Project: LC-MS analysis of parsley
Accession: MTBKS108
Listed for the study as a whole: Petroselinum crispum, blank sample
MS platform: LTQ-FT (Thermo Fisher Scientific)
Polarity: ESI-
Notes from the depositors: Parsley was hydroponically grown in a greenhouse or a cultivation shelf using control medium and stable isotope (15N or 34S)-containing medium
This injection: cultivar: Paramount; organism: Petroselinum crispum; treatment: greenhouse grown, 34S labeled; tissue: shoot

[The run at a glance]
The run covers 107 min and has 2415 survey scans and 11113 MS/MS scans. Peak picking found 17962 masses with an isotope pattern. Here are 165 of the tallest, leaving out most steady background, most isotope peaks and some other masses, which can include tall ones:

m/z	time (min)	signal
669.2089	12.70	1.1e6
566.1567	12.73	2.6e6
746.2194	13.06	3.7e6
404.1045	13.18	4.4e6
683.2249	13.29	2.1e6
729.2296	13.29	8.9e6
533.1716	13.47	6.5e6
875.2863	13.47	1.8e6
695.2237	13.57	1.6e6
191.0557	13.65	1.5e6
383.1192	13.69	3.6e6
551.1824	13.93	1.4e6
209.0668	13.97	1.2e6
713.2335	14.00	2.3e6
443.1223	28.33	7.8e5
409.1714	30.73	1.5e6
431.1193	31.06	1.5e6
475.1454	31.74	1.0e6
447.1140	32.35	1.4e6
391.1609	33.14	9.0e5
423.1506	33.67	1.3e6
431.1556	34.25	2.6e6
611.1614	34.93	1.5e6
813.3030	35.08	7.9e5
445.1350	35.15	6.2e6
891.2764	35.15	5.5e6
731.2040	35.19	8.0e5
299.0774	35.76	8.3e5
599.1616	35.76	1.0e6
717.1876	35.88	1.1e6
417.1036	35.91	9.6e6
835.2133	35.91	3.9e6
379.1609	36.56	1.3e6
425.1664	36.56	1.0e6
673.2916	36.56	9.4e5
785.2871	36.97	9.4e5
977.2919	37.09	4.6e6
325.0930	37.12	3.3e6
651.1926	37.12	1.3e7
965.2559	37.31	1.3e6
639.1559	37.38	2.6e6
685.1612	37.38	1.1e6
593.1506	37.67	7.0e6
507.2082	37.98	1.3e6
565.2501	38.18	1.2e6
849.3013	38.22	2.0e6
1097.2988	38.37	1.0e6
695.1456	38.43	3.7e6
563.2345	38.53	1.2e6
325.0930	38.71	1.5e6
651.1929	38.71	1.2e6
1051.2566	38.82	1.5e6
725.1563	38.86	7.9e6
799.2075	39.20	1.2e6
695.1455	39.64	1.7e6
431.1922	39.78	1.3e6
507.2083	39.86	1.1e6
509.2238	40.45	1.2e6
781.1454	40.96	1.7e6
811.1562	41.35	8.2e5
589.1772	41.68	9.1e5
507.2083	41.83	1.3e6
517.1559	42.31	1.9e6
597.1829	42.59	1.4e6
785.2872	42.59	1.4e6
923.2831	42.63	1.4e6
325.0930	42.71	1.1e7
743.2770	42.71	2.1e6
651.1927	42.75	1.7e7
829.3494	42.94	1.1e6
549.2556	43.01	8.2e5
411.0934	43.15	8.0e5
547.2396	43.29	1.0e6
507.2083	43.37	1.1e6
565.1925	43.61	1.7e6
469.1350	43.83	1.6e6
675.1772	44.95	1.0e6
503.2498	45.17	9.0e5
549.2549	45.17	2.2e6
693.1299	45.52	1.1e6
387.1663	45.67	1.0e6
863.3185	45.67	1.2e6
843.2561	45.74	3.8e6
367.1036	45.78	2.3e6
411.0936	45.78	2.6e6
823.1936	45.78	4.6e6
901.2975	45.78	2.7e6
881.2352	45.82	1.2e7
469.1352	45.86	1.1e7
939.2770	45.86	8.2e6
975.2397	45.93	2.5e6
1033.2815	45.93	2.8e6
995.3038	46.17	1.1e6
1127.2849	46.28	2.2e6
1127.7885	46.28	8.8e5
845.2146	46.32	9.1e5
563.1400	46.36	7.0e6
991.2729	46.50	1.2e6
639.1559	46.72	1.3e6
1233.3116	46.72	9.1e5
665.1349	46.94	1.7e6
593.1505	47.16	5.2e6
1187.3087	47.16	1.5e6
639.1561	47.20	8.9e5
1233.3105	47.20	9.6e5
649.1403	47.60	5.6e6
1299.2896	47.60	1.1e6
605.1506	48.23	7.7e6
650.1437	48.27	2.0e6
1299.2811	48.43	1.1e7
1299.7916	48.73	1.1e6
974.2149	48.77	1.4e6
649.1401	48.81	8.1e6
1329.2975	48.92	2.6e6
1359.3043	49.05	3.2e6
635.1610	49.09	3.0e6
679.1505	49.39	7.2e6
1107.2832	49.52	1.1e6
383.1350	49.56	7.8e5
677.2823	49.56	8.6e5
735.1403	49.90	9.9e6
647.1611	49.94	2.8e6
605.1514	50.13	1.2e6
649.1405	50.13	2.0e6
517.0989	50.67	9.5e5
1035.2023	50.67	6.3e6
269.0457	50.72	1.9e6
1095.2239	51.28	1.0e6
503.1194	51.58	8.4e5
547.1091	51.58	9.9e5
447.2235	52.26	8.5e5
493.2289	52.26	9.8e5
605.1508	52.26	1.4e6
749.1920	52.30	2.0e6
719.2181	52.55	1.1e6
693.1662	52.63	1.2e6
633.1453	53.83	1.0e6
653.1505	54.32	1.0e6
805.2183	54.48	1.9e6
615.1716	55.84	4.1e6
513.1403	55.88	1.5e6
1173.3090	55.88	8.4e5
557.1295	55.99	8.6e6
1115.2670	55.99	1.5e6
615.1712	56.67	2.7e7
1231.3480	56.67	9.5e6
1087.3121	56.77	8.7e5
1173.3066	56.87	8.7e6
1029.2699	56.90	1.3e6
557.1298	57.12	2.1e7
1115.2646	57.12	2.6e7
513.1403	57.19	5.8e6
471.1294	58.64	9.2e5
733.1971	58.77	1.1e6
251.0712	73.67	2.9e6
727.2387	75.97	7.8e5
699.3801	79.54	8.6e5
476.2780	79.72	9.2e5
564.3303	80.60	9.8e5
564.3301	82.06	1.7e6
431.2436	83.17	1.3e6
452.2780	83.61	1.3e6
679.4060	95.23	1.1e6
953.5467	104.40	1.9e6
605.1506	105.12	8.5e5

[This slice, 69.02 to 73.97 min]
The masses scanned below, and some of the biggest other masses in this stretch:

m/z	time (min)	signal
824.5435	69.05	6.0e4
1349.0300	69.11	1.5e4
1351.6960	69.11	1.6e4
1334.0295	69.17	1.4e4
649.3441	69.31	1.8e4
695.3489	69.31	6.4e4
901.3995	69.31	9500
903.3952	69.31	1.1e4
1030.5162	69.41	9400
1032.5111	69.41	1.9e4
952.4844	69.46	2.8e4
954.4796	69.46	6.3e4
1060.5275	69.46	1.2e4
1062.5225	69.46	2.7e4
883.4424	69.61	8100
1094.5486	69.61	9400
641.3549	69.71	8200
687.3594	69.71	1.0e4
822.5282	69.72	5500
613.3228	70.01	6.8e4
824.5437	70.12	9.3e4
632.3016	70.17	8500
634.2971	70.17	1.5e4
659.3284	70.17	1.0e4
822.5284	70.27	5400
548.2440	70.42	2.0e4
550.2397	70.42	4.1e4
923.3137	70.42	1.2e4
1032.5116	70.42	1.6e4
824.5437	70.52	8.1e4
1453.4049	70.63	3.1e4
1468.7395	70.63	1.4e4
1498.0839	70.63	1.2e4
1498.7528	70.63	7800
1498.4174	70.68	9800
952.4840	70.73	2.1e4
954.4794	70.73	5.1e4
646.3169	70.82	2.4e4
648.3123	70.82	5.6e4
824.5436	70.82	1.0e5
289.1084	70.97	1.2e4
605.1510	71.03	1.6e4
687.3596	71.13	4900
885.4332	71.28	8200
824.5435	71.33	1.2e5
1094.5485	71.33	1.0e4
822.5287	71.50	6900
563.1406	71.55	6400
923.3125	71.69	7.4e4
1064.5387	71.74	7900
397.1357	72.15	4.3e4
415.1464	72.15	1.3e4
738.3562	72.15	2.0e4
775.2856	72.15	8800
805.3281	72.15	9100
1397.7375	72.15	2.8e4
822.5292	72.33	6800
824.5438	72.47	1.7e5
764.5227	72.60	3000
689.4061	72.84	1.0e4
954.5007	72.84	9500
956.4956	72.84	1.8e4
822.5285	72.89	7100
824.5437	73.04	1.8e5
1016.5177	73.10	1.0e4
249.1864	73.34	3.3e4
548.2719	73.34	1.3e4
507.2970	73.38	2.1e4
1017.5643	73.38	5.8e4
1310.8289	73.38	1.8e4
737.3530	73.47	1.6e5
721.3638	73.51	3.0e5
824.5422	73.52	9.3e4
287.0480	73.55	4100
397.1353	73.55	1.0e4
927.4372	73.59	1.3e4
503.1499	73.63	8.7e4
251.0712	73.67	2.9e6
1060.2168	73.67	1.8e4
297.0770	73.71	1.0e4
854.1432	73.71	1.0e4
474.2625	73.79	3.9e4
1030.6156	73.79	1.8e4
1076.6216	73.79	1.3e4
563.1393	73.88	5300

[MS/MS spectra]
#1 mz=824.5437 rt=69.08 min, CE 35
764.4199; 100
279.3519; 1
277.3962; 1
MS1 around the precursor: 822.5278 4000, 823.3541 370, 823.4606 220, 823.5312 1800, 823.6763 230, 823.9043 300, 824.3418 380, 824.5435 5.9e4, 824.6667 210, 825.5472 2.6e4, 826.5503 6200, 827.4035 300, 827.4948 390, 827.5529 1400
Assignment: Ion formula probably C45H79NO10P-. This scan alone may not settle the call. Much of the strong signal is not assigned to this ion.

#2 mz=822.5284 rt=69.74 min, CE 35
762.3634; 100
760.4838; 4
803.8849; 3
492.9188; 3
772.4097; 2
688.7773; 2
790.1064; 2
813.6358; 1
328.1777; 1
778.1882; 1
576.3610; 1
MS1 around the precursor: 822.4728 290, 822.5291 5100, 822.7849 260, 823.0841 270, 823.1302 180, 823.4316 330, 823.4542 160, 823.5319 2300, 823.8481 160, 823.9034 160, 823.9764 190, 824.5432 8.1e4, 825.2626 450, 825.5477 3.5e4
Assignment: Ion formula probably C45H77NO10P-. Much of the strong signal is not assigned to this ion.

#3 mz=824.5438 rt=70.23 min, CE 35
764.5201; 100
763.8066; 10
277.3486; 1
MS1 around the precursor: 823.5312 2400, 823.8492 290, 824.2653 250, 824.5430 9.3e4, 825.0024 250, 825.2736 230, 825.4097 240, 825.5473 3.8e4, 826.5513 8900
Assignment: Composition C45H79NO10P-; not identified further.

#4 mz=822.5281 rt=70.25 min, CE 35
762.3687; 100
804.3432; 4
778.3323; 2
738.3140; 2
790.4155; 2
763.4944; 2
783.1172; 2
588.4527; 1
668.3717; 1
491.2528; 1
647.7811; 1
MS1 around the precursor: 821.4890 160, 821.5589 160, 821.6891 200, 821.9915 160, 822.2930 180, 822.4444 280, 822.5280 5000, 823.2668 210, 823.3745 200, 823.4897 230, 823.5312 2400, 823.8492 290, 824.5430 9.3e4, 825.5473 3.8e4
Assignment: Ion formula probably C45H77NO10P-. Much of the strong signal is not assigned to this ion.

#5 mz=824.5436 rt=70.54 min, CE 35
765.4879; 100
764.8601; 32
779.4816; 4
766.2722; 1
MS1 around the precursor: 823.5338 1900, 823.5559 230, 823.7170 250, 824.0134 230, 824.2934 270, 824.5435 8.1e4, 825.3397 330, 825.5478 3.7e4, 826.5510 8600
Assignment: Ion formula probably C45H79NO10P-.

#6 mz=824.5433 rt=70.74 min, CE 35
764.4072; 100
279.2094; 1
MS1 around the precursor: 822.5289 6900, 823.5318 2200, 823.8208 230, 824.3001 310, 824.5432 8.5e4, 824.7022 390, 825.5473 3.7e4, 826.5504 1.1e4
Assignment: Ion formula probably C45H79NO10P-. This scan alone may not settle the call. Much of the strong signal is not assigned to this ion.

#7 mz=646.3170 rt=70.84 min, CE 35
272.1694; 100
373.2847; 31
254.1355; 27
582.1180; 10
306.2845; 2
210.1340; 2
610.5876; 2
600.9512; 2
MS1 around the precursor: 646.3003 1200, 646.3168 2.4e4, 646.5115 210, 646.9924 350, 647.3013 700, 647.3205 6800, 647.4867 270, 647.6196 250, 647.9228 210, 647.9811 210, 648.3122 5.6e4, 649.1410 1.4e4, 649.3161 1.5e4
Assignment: Ranked ion formulas (unconfirmed): C33H48N3O8S- 0.11. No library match.

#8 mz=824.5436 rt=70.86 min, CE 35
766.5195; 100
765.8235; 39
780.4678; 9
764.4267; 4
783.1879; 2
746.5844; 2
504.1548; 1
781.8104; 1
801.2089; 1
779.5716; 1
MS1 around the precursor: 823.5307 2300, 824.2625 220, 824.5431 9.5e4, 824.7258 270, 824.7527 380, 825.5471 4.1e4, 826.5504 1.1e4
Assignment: Ion formula probably C45H79NO10P-. This scan alone may not settle the call.

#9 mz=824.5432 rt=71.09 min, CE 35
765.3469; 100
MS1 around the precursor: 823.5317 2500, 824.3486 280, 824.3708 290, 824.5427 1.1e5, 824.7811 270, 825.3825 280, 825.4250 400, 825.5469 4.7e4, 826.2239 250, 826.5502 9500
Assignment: Ion formula probably C45H79NO10P-. This scan alone may not settle the call. Much of the strong signal is not assigned to this ion.

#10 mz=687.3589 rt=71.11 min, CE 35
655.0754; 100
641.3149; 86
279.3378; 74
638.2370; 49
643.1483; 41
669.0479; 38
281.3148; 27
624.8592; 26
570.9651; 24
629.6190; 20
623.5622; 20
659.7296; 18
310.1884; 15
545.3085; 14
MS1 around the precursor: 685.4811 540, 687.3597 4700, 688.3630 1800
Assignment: Ion formula probably C34H55O14-. Much of the strong signal is not assigned to this ion.

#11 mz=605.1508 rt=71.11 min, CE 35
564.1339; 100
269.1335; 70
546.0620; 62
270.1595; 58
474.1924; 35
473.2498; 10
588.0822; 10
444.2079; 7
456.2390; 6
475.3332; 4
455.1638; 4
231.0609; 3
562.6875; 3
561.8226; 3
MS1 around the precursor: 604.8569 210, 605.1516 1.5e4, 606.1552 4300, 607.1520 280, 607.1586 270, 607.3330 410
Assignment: Ion formula probably C28H29O15-. This scan alone may not settle the call. Much of the strong signal is not assigned to this ion.

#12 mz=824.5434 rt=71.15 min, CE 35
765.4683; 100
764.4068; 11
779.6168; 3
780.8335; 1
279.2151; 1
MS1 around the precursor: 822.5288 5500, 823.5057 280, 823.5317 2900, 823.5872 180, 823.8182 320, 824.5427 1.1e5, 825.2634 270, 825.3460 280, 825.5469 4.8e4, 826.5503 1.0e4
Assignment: Likely formula C44H78NO8P ([M+HCOO]-, ion C45H79NO10P-). Confidence 0.72. Class: Glycerophospholipids.
Fragment ions: 765.4683 C42H70O10P- loss of C3H9N

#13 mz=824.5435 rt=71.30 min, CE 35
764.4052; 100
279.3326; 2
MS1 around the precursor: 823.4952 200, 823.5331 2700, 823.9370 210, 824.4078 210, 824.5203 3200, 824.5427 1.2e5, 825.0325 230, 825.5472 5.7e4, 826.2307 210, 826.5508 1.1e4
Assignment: Ion formula probably C45H79NO10P-. This scan alone may not settle the call. Much of the strong signal is not assigned to this ion.

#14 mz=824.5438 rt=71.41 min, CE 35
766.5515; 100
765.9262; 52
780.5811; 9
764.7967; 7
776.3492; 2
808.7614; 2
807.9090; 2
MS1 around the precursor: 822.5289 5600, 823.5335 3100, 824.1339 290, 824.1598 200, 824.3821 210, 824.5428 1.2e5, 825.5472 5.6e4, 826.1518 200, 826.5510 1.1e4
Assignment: Ion formula probably C45H79NO10P-. Confidence 0.57.
Fragment ions: 766.5515 C44H79O8P-•

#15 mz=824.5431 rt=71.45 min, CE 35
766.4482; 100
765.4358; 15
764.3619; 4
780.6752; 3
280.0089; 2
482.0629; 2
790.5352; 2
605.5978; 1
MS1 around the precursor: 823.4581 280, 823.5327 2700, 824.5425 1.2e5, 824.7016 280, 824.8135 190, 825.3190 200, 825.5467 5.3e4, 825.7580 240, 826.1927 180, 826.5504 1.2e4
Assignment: Ion formula probably C45H79NO10P-. Much of the strong signal is not assigned to this ion.

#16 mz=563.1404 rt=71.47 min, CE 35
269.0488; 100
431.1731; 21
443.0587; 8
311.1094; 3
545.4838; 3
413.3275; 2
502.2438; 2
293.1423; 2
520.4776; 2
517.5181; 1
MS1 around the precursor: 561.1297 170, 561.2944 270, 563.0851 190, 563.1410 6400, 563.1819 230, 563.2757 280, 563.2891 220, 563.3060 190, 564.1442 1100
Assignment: Composition C26H27O14-; not identified further. This scan alone may not settle the call.

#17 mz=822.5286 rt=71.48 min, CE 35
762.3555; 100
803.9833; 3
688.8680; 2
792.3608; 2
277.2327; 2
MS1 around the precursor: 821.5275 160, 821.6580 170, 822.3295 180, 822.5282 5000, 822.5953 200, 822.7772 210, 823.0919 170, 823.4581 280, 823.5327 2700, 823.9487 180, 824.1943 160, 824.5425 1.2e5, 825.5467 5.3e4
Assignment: Ion formula probably C45H77NO10P-. Much of the strong signal is not assigned to this ion.

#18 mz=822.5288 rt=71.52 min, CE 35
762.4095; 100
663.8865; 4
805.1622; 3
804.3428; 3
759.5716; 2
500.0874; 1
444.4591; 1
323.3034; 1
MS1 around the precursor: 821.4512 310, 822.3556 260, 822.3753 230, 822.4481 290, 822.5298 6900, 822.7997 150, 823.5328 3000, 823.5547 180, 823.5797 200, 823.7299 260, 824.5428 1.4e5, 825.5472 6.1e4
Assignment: Ion formula probably C45H77NO10P-. Much of the strong signal is not assigned to this ion.

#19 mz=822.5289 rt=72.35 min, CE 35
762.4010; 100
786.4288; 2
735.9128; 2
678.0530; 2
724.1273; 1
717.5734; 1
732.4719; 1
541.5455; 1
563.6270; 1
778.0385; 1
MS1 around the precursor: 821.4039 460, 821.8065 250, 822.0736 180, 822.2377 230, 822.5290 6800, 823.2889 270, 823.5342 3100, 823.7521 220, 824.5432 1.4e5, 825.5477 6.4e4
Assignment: Ion formula probably C45H77NO10P-. Much of the strong signal is not assigned to this ion.

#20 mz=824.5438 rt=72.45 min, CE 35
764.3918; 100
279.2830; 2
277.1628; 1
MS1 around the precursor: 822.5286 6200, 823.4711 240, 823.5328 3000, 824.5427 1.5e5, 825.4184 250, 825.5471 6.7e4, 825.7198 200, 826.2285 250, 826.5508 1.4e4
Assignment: Ion formula probably C45H79NO10P-. This scan alone may not settle the call. Much of the strong signal is not assigned to this ion.

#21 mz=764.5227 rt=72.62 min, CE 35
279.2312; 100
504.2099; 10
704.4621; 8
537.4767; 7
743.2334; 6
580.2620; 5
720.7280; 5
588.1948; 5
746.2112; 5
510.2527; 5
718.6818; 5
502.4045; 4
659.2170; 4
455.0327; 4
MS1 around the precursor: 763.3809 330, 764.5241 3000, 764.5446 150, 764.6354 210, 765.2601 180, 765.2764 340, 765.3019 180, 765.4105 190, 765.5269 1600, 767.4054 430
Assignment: Ion formula probably C43H75NO8P-.

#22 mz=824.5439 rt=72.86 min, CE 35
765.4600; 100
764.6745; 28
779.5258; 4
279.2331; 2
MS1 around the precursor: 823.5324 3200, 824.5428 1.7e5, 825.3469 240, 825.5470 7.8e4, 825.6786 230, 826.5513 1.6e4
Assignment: Ion formula probably C45H79NO10P-.

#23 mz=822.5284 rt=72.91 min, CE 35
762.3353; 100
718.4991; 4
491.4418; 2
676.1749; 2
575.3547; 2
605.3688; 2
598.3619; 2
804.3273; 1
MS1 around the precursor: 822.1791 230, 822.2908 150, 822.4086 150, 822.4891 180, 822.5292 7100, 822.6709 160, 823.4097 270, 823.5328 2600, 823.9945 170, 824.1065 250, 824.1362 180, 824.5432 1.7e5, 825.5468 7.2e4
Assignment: Ion formula probably C45H77NO10P-. Much of the strong signal is not assigned to this ion.

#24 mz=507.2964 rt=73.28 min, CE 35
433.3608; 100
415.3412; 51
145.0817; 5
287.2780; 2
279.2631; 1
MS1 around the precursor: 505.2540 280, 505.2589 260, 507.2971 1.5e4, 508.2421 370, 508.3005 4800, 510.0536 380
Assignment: Ion formula probably C28H43O8-. This scan alone may not settle the call. Much of the strong signal is not assigned to this ion.

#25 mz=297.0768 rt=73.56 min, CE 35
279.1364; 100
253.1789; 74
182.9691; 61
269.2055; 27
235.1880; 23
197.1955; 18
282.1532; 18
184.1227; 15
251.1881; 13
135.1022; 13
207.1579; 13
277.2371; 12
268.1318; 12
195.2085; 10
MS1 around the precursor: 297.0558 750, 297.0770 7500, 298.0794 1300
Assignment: Ion formula probably C17H13O5-. Much of the strong signal is not assigned to this ion.

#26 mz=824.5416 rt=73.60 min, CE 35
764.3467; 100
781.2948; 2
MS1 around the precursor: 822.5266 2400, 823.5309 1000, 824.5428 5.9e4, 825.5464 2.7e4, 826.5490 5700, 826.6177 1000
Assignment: Ion formula probably C45H79NO10P-. This scan alone may not settle the call. Much of the strong signal is not assigned to this ion.

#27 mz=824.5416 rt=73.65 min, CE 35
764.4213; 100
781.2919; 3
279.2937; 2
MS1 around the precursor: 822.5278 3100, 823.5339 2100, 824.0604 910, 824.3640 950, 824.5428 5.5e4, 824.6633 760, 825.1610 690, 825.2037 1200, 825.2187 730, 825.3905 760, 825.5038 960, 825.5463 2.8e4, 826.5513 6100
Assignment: Ion formula probably C45H79NO10P-. This scan alone may not settle the call. Much of the strong signal is not assigned to this ion.

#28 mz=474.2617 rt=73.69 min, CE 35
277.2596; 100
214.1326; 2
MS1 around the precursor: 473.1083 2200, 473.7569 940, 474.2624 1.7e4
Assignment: Ion formula probably C23H41NO7P-. This scan alone may not settle the call.

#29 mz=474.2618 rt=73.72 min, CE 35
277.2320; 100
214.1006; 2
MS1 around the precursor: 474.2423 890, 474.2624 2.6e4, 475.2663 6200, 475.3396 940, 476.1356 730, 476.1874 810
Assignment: Ion formula probably C23H41NO7P-. This scan alone may not settle the call.

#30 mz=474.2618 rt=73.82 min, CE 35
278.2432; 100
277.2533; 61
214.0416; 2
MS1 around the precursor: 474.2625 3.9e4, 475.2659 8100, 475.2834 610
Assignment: Ion formula probably C23H41NO7P-. This scan alone may not settle the call. Much of the strong signal is not assigned to this ion.

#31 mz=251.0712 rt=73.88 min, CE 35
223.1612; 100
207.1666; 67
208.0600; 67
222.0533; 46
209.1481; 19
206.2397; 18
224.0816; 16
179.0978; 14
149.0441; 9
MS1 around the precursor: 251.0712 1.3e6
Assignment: Ion formula probably C16H11O3-. This scan alone may not settle the call.

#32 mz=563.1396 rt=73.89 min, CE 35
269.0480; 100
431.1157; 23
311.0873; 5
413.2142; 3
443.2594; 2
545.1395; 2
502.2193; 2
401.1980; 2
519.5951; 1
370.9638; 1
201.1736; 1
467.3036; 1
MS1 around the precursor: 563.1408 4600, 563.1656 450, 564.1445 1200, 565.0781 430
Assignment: Ion formula probably C26H27O14-. This scan alone may not settle the call.

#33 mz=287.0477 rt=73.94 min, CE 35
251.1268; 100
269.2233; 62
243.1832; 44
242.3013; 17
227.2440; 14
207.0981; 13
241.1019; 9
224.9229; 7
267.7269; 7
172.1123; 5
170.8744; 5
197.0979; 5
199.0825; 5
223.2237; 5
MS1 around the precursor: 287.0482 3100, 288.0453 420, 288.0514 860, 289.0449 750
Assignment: Ion formula probably C16H12ClO3-. This ion alone may not settle the call. Much of the strong signal is not assigned to this ion.

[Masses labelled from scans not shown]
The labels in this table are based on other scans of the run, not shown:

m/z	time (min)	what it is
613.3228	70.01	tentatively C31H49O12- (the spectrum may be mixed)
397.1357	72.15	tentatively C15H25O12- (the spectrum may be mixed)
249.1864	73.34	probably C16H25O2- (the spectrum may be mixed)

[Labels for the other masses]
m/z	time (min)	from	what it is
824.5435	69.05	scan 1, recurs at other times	tentatively C45H79NO10P- (the spectrum may be mixed) (perhaps background, or a peak's tail)
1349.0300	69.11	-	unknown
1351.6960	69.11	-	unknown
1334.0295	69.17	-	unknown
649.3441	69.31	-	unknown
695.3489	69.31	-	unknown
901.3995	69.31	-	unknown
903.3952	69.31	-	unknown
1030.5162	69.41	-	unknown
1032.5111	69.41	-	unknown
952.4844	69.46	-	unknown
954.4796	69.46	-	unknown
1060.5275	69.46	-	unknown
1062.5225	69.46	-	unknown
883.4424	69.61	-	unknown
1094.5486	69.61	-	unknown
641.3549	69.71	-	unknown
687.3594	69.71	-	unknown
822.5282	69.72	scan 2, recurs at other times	tentatively C45H77NO10P- (the spectrum may be mixed) (perhaps background, or a peak's tail)
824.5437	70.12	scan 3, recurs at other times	probably C45H79NO10P- (perhaps background, or a peak's tail)
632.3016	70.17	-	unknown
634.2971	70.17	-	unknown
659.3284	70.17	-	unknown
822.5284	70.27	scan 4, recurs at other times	tentatively C45H77NO10P- (the spectrum may be mixed) (perhaps background, or a peak's tail)
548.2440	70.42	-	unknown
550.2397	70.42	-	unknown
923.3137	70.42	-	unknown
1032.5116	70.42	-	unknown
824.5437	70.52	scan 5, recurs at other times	tentatively C45H79NO10P- (perhaps background, or a peak's tail)
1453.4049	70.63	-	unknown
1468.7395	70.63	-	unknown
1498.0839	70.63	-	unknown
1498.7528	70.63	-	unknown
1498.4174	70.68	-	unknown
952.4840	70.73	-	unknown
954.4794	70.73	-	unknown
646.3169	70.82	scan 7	unknown
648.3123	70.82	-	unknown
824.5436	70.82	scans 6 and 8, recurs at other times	tentatively C45H79NO10P- (the spectrum may be mixed) (perhaps background, or a peak's tail)
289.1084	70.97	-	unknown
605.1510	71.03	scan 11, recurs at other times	tentatively C28H29O15- (the spectrum may be mixed) (perhaps background, or a peak's tail)
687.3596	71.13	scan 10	tentatively C34H55O14- (the spectrum may be mixed)
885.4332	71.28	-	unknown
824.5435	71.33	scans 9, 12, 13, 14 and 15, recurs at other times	probably C44H78NO8P [M+HCOO]- (perhaps background, or a peak's tail)
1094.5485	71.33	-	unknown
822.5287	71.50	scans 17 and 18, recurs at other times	tentatively C45H77NO10P- (the spectrum may be mixed) (perhaps background, or a peak's tail)
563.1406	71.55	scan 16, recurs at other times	probably C26H27O14- (perhaps background, or a peak's tail)
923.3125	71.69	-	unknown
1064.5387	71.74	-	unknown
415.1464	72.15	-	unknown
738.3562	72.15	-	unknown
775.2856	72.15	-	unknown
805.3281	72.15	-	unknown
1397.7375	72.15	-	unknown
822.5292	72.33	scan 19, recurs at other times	tentatively C45H77NO10P- (the spectrum may be mixed) (perhaps background, or a peak's tail)
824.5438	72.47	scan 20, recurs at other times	tentatively C45H79NO10P- (the spectrum may be mixed) (perhaps background, or a peak's tail)
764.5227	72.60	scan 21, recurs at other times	tentatively C43H75NO8P- (perhaps background, or a peak's tail)
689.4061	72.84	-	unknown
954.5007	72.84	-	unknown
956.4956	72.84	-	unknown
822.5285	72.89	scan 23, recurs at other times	tentatively C45H77NO10P- (the spectrum may be mixed) (perhaps background, or a peak's tail)
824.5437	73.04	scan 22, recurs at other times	tentatively C45H79NO10P- (perhaps background, or a peak's tail)
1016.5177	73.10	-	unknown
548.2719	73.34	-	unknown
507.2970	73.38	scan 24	tentatively C28H43O8- (the spectrum may be mixed)
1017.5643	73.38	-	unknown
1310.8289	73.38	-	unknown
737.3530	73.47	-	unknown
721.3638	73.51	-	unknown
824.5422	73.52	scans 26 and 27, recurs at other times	tentatively C45H79NO10P- (the spectrum may be mixed) (perhaps background, or a peak's tail)
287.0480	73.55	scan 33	tentatively C16H12ClO3- (the spectrum may be mixed)
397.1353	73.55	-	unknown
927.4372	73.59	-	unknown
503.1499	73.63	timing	probably [2M-H]- of the molecule that gives 251.0712 (tentatively C16H12O3)
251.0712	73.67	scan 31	tentatively C16H11O3-, which with 297.0770 and 503.1499 fits [M-H]- of C16H12O3
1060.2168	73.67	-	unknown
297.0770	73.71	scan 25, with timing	probably [M+HCOO]- of the molecule that gives 251.0712 (tentatively C16H12O3)
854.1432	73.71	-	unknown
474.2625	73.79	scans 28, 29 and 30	tentatively C23H41NO7P-
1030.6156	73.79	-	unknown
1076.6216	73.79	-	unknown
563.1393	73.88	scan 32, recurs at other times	tentatively C26H27O14- (perhaps background, or a peak's tail)

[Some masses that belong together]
- At 73.67 min, 3 masses probably come from one molecule, C16H12O3: 251.0712 [M-H]-, 297.0770 [M+HCOO]- and 503.1499 [2M-H]-.